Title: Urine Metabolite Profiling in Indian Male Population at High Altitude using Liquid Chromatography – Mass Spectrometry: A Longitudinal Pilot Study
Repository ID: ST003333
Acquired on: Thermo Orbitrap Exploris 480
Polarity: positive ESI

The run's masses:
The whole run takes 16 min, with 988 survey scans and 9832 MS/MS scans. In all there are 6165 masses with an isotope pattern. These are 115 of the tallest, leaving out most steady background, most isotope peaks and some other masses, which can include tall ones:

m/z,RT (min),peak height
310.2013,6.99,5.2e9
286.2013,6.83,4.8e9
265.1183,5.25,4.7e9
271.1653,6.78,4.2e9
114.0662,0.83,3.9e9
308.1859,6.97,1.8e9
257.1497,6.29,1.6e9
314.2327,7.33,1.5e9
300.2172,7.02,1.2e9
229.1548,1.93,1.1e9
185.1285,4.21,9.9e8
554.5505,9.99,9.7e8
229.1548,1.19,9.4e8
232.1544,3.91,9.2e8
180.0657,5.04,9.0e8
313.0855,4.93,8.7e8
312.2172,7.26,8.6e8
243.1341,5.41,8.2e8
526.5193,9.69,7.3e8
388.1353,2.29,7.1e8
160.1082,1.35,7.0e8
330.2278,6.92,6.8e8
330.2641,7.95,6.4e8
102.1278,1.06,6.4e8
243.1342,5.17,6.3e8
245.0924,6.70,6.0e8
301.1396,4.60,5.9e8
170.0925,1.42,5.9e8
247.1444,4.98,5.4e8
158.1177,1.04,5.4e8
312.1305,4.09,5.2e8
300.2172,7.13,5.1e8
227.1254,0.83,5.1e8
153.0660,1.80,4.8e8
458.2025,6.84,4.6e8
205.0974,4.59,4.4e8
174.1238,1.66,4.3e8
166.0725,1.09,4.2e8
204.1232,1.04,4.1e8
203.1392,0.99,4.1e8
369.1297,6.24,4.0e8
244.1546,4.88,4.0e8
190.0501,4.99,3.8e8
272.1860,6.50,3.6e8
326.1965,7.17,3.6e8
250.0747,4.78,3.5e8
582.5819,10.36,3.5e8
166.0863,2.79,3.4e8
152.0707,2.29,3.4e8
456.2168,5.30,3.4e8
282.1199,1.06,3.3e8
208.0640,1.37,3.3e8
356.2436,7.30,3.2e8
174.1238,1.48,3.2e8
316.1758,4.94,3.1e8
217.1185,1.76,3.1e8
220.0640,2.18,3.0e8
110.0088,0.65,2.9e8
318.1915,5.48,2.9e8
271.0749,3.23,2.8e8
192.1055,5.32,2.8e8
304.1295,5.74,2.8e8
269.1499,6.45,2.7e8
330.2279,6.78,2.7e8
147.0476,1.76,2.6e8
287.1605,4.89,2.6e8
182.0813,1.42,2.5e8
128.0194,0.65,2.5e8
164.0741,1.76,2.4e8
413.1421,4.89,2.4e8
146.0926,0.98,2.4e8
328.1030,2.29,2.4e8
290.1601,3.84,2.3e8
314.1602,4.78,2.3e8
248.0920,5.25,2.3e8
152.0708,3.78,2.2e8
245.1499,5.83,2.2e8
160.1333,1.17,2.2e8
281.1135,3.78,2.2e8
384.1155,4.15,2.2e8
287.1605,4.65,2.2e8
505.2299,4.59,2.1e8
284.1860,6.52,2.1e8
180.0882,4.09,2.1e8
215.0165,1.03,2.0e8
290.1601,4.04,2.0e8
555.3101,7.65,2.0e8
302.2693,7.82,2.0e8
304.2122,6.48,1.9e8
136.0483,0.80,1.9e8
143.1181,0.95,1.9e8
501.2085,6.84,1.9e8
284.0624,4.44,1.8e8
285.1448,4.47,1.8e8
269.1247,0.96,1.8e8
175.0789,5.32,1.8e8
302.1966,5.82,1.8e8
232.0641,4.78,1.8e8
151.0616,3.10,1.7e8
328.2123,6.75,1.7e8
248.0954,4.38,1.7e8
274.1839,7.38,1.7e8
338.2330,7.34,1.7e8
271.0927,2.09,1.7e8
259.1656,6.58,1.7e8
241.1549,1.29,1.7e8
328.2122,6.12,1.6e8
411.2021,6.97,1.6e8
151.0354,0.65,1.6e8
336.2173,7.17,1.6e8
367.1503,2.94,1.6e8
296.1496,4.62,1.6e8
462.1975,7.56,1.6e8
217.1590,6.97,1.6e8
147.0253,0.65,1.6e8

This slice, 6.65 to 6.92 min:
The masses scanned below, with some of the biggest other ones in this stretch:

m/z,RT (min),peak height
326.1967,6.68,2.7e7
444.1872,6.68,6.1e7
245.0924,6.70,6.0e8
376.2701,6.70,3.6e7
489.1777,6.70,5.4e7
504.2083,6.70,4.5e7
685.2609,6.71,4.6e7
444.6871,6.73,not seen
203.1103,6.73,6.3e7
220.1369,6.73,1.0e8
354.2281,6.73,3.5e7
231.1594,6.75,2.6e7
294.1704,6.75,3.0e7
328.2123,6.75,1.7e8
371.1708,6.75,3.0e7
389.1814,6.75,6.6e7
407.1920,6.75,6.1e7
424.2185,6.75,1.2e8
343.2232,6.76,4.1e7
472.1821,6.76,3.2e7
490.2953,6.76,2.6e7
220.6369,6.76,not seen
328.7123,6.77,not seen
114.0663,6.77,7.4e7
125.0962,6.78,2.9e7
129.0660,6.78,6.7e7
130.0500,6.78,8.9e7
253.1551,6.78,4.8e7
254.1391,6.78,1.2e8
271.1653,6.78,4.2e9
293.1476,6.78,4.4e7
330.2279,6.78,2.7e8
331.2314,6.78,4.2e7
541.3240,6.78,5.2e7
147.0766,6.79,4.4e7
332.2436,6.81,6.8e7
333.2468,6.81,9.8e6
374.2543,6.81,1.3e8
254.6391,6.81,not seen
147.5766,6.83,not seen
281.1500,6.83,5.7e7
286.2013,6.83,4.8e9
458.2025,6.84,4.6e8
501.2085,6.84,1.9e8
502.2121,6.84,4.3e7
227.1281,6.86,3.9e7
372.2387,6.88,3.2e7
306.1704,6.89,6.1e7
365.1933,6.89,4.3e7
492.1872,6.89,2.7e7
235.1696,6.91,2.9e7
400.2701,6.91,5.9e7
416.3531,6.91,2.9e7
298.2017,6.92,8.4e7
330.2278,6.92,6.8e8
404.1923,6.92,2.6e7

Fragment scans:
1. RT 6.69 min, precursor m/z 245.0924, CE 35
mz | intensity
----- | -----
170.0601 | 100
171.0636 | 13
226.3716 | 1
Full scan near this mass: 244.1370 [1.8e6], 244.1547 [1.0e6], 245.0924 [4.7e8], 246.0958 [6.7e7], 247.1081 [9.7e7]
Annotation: C13H13N2O3+; most likely C13H12N2O3 as [M+H]+. No structure assigned. (p = 0.99). Likely class: Carboxylic acids and derivatives.
Structure candidates for C13H12N2O3 [M+H]+, most likely first: 2-[3-(1H-indol-2-yl)prop-2-enoylamino]acetic acid, O=C(O)CNC(=O)C=Cc1cc2ccccc2[nH]1: 21%; Indolyl-3-acryloylglycine, O=C(O)CNC(=O)C=Cc1c[nH]c2ccccc12: 19%; none of these: 60%
Assigned peaks: 170.0601 = C11H8NO+ (loss of C2H5NO2)

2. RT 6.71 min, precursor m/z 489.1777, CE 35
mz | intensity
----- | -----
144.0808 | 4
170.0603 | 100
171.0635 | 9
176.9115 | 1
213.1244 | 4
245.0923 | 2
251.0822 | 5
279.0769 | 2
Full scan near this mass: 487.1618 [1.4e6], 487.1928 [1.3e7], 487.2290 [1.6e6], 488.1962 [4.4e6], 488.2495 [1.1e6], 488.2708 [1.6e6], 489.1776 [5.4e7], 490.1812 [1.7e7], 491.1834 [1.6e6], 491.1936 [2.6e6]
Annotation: Comes out with scan 1, and the two masses fit one molecule, C13H12N2O3, as [M+H]+ there and [2M+H]+ here. So this ion is probably C26H25N4O6+.
Assigned peaks: 251.0822 = C15H11N2O2+; 170.0603 = C11H8NO+; 144.0808 = C10H10N+

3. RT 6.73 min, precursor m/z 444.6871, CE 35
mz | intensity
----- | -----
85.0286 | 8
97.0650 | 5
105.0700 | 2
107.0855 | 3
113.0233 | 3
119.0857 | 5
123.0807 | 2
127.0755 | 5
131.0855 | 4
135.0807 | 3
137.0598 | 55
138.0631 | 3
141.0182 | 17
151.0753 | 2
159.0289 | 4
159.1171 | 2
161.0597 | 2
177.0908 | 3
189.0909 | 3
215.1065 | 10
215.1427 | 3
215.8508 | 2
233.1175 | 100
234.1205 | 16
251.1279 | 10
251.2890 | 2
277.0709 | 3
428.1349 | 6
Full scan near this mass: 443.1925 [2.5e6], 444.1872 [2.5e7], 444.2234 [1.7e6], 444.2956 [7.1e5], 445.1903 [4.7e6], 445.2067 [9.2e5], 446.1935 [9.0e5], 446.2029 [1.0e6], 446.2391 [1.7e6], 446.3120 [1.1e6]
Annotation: Low-mass fragments fit 141.0182 C6H5O4+, 137.0598 C8H9O2+, 127.0755 C7H11O2+, 85.0286 C4H5O2+.

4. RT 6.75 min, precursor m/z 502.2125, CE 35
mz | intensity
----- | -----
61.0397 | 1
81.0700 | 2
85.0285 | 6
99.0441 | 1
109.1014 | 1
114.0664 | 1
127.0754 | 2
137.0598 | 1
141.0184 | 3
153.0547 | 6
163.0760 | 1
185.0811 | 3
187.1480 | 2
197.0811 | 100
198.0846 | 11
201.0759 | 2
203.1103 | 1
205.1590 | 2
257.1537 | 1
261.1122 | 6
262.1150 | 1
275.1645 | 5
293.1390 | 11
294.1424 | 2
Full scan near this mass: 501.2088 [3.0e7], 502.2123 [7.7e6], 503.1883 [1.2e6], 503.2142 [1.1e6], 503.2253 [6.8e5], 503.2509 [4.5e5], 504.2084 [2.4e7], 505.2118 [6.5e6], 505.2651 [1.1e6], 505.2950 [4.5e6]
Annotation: Low-mass fragments fit 153.0547 C8H9O3+, 85.0285 C4H5O2+.

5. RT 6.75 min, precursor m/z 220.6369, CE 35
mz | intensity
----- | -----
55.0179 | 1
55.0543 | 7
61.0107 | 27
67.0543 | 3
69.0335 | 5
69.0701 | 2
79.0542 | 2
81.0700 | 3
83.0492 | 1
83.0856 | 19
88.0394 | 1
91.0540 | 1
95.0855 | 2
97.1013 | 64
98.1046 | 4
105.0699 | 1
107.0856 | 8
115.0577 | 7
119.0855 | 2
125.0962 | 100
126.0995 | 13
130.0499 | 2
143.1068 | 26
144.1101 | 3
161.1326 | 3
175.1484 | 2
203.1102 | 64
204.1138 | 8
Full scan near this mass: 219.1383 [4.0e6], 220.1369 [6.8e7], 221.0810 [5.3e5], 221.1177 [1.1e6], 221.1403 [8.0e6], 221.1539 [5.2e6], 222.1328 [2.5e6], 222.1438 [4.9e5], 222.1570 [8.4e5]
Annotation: Unassigned.

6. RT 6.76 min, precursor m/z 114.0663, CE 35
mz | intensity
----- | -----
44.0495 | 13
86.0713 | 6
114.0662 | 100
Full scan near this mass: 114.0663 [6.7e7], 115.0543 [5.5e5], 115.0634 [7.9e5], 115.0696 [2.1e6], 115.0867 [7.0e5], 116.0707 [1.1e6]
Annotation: [M+H]+ of C4H7N3O, probably Creatinine, CN1CC(=O)NC1=N. (p = 0.85).
Structure candidates for C4H7N3O [M+H]+, most likely first: Creatinine, CN1CC(=O)NC1=N: 85%; none of these: 15%
Assigned peaks: 114.0662 = C4H8N3O+ (precursor); 86.0713 = C3H8N3+ (loss of CO); 44.0495 = C2H6N+ (loss of C2H2N2O)

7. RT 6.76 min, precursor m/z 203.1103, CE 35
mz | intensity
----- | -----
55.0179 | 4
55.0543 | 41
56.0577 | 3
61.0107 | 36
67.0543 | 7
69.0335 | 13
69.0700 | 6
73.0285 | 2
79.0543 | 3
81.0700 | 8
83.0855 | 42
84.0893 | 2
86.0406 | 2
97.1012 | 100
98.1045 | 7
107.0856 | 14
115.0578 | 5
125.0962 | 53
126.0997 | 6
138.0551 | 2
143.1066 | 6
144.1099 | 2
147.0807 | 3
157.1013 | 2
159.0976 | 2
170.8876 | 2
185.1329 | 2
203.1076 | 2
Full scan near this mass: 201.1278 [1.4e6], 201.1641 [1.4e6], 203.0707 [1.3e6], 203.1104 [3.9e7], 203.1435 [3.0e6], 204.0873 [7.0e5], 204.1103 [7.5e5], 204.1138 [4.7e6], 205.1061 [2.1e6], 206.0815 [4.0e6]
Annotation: Composition C10H19O2S+; not identified further. (p = 0.98).
Assigned peaks: 143.1066 = C8H15O2+ (loss of C2H4S); 125.0962 = C8H13O+ (loss of C2H6OS); 115.0578 = C6H11S+ (loss of C4H8O2); 107.0856 = C8H11+; 97.1012 = C7H13+; 83.0855 = C6H11+; 81.0700 = C6H9+; 69.0700 = C5H9+; 69.0335 = C4H5O+; 67.0543 = C5H7+; 61.0107 = C2H5S+; 55.0543 = C4H7+; 55.0179 = C3H3O+

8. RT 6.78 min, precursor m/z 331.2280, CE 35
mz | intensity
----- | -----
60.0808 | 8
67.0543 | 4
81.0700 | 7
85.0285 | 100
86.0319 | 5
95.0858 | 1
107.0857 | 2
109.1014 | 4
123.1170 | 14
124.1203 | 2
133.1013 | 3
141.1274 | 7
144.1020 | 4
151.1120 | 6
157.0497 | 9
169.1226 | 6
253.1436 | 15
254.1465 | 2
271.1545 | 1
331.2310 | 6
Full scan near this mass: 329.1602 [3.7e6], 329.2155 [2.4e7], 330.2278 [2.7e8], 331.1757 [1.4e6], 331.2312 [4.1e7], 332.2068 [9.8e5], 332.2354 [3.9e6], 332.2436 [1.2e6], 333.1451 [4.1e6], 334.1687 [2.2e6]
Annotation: Low-mass fragments fit 169.1226 C10H17O2+, 151.1120 C10H15O+, 141.1274 C9H17O+, 123.1170 C9H15+, 85.0285 C4H5O2+, 81.0700 C6H9+, 60.0808 C3H10N+. Possible markers: 85.0285 (the acylcarnitine marker). Ranked ion formulas (unconfirmed): C21H31O3+, score 0.11.

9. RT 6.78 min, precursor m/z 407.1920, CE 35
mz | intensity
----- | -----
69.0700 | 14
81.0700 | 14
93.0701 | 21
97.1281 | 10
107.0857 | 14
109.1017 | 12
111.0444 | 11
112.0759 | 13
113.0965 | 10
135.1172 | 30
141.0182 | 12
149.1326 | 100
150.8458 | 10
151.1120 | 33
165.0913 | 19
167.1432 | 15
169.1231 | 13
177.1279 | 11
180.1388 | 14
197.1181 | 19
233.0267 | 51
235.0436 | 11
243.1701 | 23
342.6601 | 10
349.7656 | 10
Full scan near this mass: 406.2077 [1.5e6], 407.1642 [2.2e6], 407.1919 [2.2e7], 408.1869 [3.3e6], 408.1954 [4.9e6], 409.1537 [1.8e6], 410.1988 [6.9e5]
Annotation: C18H31O10+; most likely C18H30O10 as [M+H]+. No structure assigned. (p = 0.78).
Assigned peaks: 197.1181 = C11H17O3+; 177.1279 = C12H17O+; 169.1231 = C10H17O2+; 167.1432 = C11H19O+; 165.0913 = C10H13O2+; 151.1120 = C10H15O+; 149.1326 = C11H17+; 141.0182 = C6H5O4+; 135.1172 = C10H15+; 113.0965 = C7H13O+; 111.0444 = C6H7O2+; 109.1017 = C8H13+; 107.0857 = C8H11+; 93.0701 = C7H9+; 81.0700 = C6H9+; 69.0700 = C5H9+

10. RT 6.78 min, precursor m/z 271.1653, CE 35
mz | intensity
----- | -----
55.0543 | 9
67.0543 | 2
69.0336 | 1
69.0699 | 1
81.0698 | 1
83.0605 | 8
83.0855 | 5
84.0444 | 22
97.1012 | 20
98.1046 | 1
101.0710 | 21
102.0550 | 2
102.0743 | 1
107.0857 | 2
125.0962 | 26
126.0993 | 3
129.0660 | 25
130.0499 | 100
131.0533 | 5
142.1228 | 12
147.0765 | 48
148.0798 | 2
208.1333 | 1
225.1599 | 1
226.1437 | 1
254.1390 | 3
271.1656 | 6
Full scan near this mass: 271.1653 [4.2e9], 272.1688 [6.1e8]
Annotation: C13H23N2O4+; most likely C13H22N2O4 as [M+H]+. No structure assigned. (p = 0.92). Likely class: Carboxylic acids and derivatives.
Assigned peaks: 271.1656 = C13H23N2O4+ (precursor); 147.0765 = C5H11N2O3+; 142.1228 = C8H16NO+; 130.0499 = C5H8NO3+; 129.0660 = C5H9N2O2+; 125.0962 = C8H13O+; 101.0710 = C4H9N2O+; 97.1012 = C7H13+; 84.0444 = C4H6NO+; 83.0855 = C6H11+; 83.0605 = C4H7N2+; 55.0543 = C4H7+

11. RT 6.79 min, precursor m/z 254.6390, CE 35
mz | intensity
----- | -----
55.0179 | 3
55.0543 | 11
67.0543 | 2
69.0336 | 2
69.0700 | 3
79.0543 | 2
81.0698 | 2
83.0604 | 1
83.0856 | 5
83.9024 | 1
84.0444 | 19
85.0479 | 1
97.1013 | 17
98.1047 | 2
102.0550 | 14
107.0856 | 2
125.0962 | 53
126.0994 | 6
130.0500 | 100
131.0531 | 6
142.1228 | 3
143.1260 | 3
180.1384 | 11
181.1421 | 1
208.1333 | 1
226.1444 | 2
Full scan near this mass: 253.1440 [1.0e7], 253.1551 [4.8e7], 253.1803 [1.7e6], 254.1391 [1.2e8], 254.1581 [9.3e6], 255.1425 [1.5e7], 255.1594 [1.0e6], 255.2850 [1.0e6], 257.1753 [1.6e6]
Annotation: Unassigned.

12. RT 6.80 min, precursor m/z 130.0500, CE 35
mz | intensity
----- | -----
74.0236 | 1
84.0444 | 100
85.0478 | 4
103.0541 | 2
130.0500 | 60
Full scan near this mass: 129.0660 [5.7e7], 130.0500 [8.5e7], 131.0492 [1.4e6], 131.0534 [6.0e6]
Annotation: Composition C5H8NO3+; not identified further. Possibly formed in the source. (p = 1.00).
Assigned peaks: 130.0500 = C5H8NO3+ (precursor); 84.0444 = C4H6NO+ (loss of CH2O2)

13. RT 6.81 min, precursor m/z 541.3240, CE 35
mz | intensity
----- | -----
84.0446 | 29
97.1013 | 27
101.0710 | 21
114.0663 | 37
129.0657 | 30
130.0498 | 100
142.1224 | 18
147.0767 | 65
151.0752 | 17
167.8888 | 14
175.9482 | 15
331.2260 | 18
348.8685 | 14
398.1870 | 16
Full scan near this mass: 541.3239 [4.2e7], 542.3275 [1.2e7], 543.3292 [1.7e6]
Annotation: Elutes with scan 10, and together they fit one molecule, C13H22N2O4, as [M+H]+ there and [2M+H]+ here. Tentatively the lipid FA 8:1 amide of glutamine (C13H22N2O4, [2M+H]+). This ion alone may not settle the call. (p = 0.59).
Assigned peaks: 331.2260 = C19H29N3O2+•; 151.0752 = C9H11O2+; 147.0767 = C5H11N2O3+; 142.1224 = C8H16NO+; 130.0498 = C5H8NO3+; 129.0657 = C5H9N2O2+; 114.0663 = C4H8N3O+; 101.0710 = C4H9N2O+; 97.1013 = C7H13+; 84.0446 = C4H6NO+

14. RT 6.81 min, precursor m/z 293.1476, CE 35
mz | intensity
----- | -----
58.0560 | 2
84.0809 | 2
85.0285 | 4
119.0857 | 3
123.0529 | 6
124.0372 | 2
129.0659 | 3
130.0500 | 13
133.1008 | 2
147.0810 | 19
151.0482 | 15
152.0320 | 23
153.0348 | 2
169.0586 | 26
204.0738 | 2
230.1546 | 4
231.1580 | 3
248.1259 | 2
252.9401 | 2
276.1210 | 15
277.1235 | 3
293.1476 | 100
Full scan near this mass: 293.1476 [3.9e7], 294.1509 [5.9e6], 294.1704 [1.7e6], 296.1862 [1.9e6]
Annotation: Comes out with scan 10, and together they fit one molecule, C13H22N2O4, as [M+H]+ there and [M+Na]+ here. So this ion is probably C13H22N2NaO4+.
Assigned peaks: 293.1476 = C13H22N2NaO4+ (precursor); 276.1210 = C13H19NNaO4+ (loss of NH3); 248.1259 = C12H19NNaO3+ (loss of CH3NO); 169.0586 = C5H10N2NaO3+; 152.0320 = C5H7NNaO3+; 151.0482 = C5H8N2NaO2+; 147.0810 = C10H11O+; 133.1008 = C10H13+; 130.0500 = C5H8NO3+; 129.0659 = C5H9N2O2+; 124.0372 = C4H7NNaO2+; 123.0529 = C4H8N2NaO+; 119.0857 = C9H11+; 85.0285 = C4H5O2+; 84.0809 = C5H10N+

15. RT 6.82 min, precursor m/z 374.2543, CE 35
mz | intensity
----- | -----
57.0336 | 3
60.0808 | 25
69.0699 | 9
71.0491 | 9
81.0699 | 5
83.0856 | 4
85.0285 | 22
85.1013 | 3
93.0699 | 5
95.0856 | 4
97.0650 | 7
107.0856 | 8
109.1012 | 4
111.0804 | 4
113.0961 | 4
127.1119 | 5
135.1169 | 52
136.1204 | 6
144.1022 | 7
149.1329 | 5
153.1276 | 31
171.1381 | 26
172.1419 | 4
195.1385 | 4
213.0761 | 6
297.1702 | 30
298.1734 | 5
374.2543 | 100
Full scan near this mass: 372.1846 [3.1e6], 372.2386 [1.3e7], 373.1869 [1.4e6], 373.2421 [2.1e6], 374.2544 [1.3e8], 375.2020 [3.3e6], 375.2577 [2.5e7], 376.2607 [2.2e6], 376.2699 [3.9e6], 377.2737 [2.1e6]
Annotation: [M+H]+ of CAR 12:1;O2, C19H35NO6 (rule-based lipid annotation).
Assigned peaks: 374.2543 = C19H36NO6+ (precursor); 297.1702 = C16H25O5+; 195.1385 = C12H19O2+; 171.1381 = C10H19O2+; 153.1276 = C10H17O+; 149.1329 = C11H17+; 144.1022 = C7H14NO2+; 135.1169 = C10H15+; 127.1119 = C8H15O+; 113.0961 = C7H13O+; 111.0804 = C7H11O+; 109.1012 = C8H13+; 107.0856 = C8H11+; 97.0650 = C6H9O+; 95.0856 = C7H11+; 93.0699 = C7H9+; 85.1013 = C6H13+; 85.0285 = C4H5O2+; 83.0856 = C6H11+; 81.0699 = C6H9+; 71.0491 = C4H7O+; 69.0699 = C5H9+; 60.0808 = C3H10N+; 57.0336 = C3H5O+

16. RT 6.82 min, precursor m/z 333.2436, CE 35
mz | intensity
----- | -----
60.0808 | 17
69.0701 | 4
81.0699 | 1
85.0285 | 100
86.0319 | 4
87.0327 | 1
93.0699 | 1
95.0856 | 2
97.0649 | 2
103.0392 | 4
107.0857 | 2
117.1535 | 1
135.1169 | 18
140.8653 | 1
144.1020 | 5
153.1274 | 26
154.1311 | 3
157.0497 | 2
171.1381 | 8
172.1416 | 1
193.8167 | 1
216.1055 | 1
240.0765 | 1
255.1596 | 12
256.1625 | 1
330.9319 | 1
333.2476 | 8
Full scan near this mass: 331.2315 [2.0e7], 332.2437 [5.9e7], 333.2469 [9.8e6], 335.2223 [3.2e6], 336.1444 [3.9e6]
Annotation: Low-mass fragments fit 171.1381 C10H19O2+, 153.1274 C10H17O+, 135.1169 C10H15+, 85.0285 C4H5O2+, 60.0808 C3H10N+. Possible markers: 85.0285 (the acylcarnitine marker).

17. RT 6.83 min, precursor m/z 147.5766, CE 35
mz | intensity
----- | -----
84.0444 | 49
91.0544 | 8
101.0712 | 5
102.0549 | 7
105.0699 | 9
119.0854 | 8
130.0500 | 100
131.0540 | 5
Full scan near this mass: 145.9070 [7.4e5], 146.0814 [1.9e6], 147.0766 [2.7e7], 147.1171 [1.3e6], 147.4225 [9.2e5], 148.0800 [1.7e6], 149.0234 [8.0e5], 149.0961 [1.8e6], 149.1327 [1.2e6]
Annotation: Unassigned.

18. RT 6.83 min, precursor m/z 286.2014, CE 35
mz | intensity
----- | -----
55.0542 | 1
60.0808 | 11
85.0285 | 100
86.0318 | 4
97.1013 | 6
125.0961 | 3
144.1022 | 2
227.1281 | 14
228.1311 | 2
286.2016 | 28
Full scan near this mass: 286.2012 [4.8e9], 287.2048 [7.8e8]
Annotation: Composition C15H28NO4+; not identified further. (p = 1.00). Likely class: Fatty Acyls.
Assigned peaks: 286.2016 = C15H28NO4+ (precursor); 227.1281 = C12H19O4+ (loss of C3H9N); 97.1013 = C7H13+; 85.0285 = C4H5O2+; 60.0808 = C3H10N+

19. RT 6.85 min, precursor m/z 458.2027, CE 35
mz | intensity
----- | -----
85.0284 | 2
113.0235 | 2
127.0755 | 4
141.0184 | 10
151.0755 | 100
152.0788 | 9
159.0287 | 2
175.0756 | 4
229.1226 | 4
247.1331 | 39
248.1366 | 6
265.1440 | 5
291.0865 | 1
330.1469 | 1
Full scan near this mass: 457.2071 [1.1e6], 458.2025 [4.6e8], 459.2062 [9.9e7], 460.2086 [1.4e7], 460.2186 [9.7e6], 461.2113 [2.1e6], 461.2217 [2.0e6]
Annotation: C21H32NO10+; most likely C21H28O10 as [M+NH4]+. No structure assigned. (p = 1.00). Likely class: Organooxygen compounds.
Structure candidates for C21H28O10 [M+NH4]+, most likely first: gamma-CEHC glucuronide, Cc1c(OC2OC(C(=O)O)C(O)C(O)C2O)cc2c(c1C)OC(C)(CCC(=O)O)CC2: 45%; none of these: 55%
Assigned peaks: 265.1440 = C15H21O4+; 247.1331 = C15H19O3+; 229.1226 = C15H17O2+; 151.0755 = C9H11O2+; 141.0184 = C6H5O4+

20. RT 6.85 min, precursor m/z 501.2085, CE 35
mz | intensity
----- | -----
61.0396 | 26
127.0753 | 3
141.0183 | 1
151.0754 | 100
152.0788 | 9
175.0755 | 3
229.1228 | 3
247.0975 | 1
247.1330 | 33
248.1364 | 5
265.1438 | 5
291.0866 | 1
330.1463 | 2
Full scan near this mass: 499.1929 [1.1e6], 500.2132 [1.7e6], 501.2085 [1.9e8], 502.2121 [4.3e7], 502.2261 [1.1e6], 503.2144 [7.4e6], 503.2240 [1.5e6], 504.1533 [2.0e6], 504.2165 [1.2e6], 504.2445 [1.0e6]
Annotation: Ranked ion formulas (unconfirmed): C22H33N2O11+, score 0.85. Assuming C22H33N2O11+: assigned ions: 265.1438 C15H21O4+, 247.1330 C15H19O3+, 151.0754 C9H11O2+.

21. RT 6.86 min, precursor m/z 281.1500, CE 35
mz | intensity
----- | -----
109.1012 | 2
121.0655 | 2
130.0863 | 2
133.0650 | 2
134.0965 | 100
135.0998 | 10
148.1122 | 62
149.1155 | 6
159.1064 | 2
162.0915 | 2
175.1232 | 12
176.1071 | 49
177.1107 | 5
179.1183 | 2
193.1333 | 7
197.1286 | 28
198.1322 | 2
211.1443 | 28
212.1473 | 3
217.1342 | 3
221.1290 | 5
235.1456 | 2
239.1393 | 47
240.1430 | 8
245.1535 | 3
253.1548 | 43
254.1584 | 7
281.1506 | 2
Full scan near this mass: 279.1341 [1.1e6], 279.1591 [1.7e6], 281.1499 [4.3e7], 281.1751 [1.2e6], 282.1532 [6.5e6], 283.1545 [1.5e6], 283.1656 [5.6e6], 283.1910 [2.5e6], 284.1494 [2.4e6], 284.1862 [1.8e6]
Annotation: C14H21N2O4+; most likely C14H20N2O4 as [M+H]+. No structure assigned. (p = 0.70). Likely class: Carboxylic acids and derivatives.
Structure candidates for C14H20N2O4 [M+H]+, most likely first: CC(=O)NC(CCCCn1c(C)ccc1C=O)C(=O)O (in silico): 14%; CC(=O)NC1C=CC(CCC(NC(C)=O)C(=O)O)C=C1: 9%; CC(=O)NC(CCCCn1cccc1C(C)=O)C(=O)O (in silico): 4%; none of these: 73%
Assigned peaks: 281.1506 = C14H21N2O4+ (precursor); 253.1548 = C13H21N2O3+ (loss of CO); 239.1393 = C12H19N2O3+ (loss of C2H2O); 221.1290 = C12H17N2O2+ (loss of C2H4O2); 211.1443 = C11H19N2O2+ (loss of C3H2O2); 197.1286 = C10H17N2O2+ (loss of C4H4O2); 193.1333 = C11H17N2O+ (loss of C3H4O3); 176.1071 = C11H14NO+; 175.1232 = C11H15N2+; 148.1122 = C10H14N+; 134.0965 = C9H12N+

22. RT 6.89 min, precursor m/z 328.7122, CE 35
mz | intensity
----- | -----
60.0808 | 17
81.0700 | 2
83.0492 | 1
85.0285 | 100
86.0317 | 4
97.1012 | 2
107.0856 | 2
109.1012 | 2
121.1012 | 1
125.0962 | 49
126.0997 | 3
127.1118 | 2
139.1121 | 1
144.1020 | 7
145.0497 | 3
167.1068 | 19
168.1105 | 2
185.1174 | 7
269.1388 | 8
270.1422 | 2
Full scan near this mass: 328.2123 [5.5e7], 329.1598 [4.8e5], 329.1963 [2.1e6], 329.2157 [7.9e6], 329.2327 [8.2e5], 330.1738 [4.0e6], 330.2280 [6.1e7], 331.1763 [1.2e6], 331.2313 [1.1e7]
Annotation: Low-mass fragments fit 125.0962 C8H13O+, 85.0285 C4H5O2+, 60.0808 C3H10N+. Possible markers: 85.0285 (the acylcarnitine marker).

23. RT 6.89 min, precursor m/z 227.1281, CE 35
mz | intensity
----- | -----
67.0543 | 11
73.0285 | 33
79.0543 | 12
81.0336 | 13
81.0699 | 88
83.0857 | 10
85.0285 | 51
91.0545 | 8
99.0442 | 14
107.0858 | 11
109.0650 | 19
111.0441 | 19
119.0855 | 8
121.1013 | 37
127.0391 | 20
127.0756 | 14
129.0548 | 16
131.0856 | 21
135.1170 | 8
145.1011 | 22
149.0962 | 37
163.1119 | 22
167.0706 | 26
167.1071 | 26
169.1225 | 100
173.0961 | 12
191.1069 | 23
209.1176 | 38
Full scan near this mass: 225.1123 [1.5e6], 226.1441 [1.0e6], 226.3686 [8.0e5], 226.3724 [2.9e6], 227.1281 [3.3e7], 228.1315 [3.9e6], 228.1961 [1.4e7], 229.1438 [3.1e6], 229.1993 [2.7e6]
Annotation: Composition C12H19O4+; not identified further. (p = 1.00).
Assigned peaks: 209.1176 = C12H17O3+ (loss of H2O); 191.1069 = C12H15O2+ (loss of 2 H2O); 173.0961 = C12H13O+ (loss of 3 H2O); 169.1225 = C10H17O2+ (loss of C2H2O2); 167.1071 = C10H15O2+ (loss of C2H4O2); 167.0706 = C9H11O3+ (loss of C3H8O); 163.1119 = C11H15O+ (loss of CH2O2 + H2O); 149.0962 = C10H13O+ (loss of C2H6O3); 145.1011 = C11H13+; 135.1170 = C10H15+ (loss of C2H4O4); 131.0856 = C10H11+; 129.0548 = C6H9O3+ (loss of C6H10O); 127.0756 = C7H11O2+; 127.0391 = C6H7O3+; 121.1013 = C9H13+; 119.0855 = C9H11+; 111.0441 = C6H7O2+; 109.0650 = C7H9O+; 107.0858 = C8H11+; 99.0442 = C5H7O2+; 91.0545 = C7H7+; 85.0285 = C4H5O2+; 83.0857 = C6H11+; 81.0699 = C6H9+; 81.0336 = C5H5O+; 79.0543 = C6H7+; 73.0285 = C3H5O2+; 67.0543 = C5H7+

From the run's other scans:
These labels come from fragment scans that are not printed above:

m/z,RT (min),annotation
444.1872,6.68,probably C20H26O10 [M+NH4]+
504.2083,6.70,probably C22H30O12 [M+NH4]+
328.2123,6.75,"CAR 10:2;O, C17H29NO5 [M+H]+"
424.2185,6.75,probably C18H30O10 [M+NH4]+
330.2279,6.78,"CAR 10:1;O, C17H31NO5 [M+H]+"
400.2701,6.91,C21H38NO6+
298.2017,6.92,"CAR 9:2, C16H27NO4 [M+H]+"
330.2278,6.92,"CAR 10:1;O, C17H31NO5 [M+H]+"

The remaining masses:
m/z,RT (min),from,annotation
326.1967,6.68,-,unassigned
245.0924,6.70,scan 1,probably C13H12N2O3 [M+H]+
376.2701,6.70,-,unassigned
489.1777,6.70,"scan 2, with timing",probably [2M+H]+ of the molecule that gives 245.0924 (C13H12N2O3)
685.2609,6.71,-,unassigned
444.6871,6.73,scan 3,unassigned
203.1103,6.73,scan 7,C10H19O2S+
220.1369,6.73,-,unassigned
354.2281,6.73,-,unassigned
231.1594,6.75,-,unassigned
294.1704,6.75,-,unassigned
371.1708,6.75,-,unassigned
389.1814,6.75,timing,probably [M+H-H2O]+ of the molecule that gives 407.1920 (C18H30O10)
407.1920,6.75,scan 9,probably C18H30O10 [M+H]+
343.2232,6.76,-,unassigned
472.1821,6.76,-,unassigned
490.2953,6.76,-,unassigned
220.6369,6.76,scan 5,unassigned
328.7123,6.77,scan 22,unassigned
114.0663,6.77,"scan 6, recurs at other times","likely Creatinine, C4H7N3O [M+H]+ (perhaps background, or a peak's tail)"
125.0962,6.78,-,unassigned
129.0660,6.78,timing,probably an in-source fragment of the molecule that gives 541.3240 (tentatively FA 8:1 amide of glutamine)
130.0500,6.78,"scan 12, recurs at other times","C5H8NO3+ (perhaps background, or a peak's tail)"
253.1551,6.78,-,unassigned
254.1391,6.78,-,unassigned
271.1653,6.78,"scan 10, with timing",probably [M+H]+ of the molecule that gives 541.3240 (tentatively FA 8:1 amide of glutamine)
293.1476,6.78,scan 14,C13H22N2NaO4+
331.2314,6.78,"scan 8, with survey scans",probably an isotope peak of 330.2279
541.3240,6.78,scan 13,"tentatively FA 8:1 amide of glutamine, C13H22N2O4 [2M+H]+"
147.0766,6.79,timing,probably an in-source fragment of the molecule that gives 541.3240 (tentatively FA 8:1 amide of glutamine)
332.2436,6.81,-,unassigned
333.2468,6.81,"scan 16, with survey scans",probably an isotope peak of 332.2436
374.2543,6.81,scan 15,"CAR 12:1;O2, C19H35NO6 [M+H]+"
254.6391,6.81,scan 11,unassigned
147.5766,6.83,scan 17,unassigned
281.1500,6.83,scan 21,probably C14H20N2O4 [M+H]+
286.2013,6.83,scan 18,C15H28NO4+
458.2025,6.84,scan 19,probably C21H28O10 [M+NH4]+
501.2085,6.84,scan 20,unassigned
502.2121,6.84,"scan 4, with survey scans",probably an isotope peak of 501.2085
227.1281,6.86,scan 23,C12H19O4+
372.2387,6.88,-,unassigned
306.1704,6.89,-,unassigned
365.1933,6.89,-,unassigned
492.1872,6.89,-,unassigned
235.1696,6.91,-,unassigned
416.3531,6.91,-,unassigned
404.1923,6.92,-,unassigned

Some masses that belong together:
- At 6.70 min, 2 masses probably come from one molecule, C13H12N2O3: 245.0924 [M+H]+ and 489.1777 [2M+H]+.
- At 6.75 min, 2 masses probably come from one molecule, C18H30O10: 407.1920 [M+H]+ and 389.1814 [M+H-H2O]+.
- At 6.78 min, 4 masses probably come from one molecule, tentatively FA 8:1 amide of glutamine (C13H22N2O4): 541.3240 [2M+H]+, 271.1653 [M+H]+, 129.0660 fragment and 147.0766 fragment.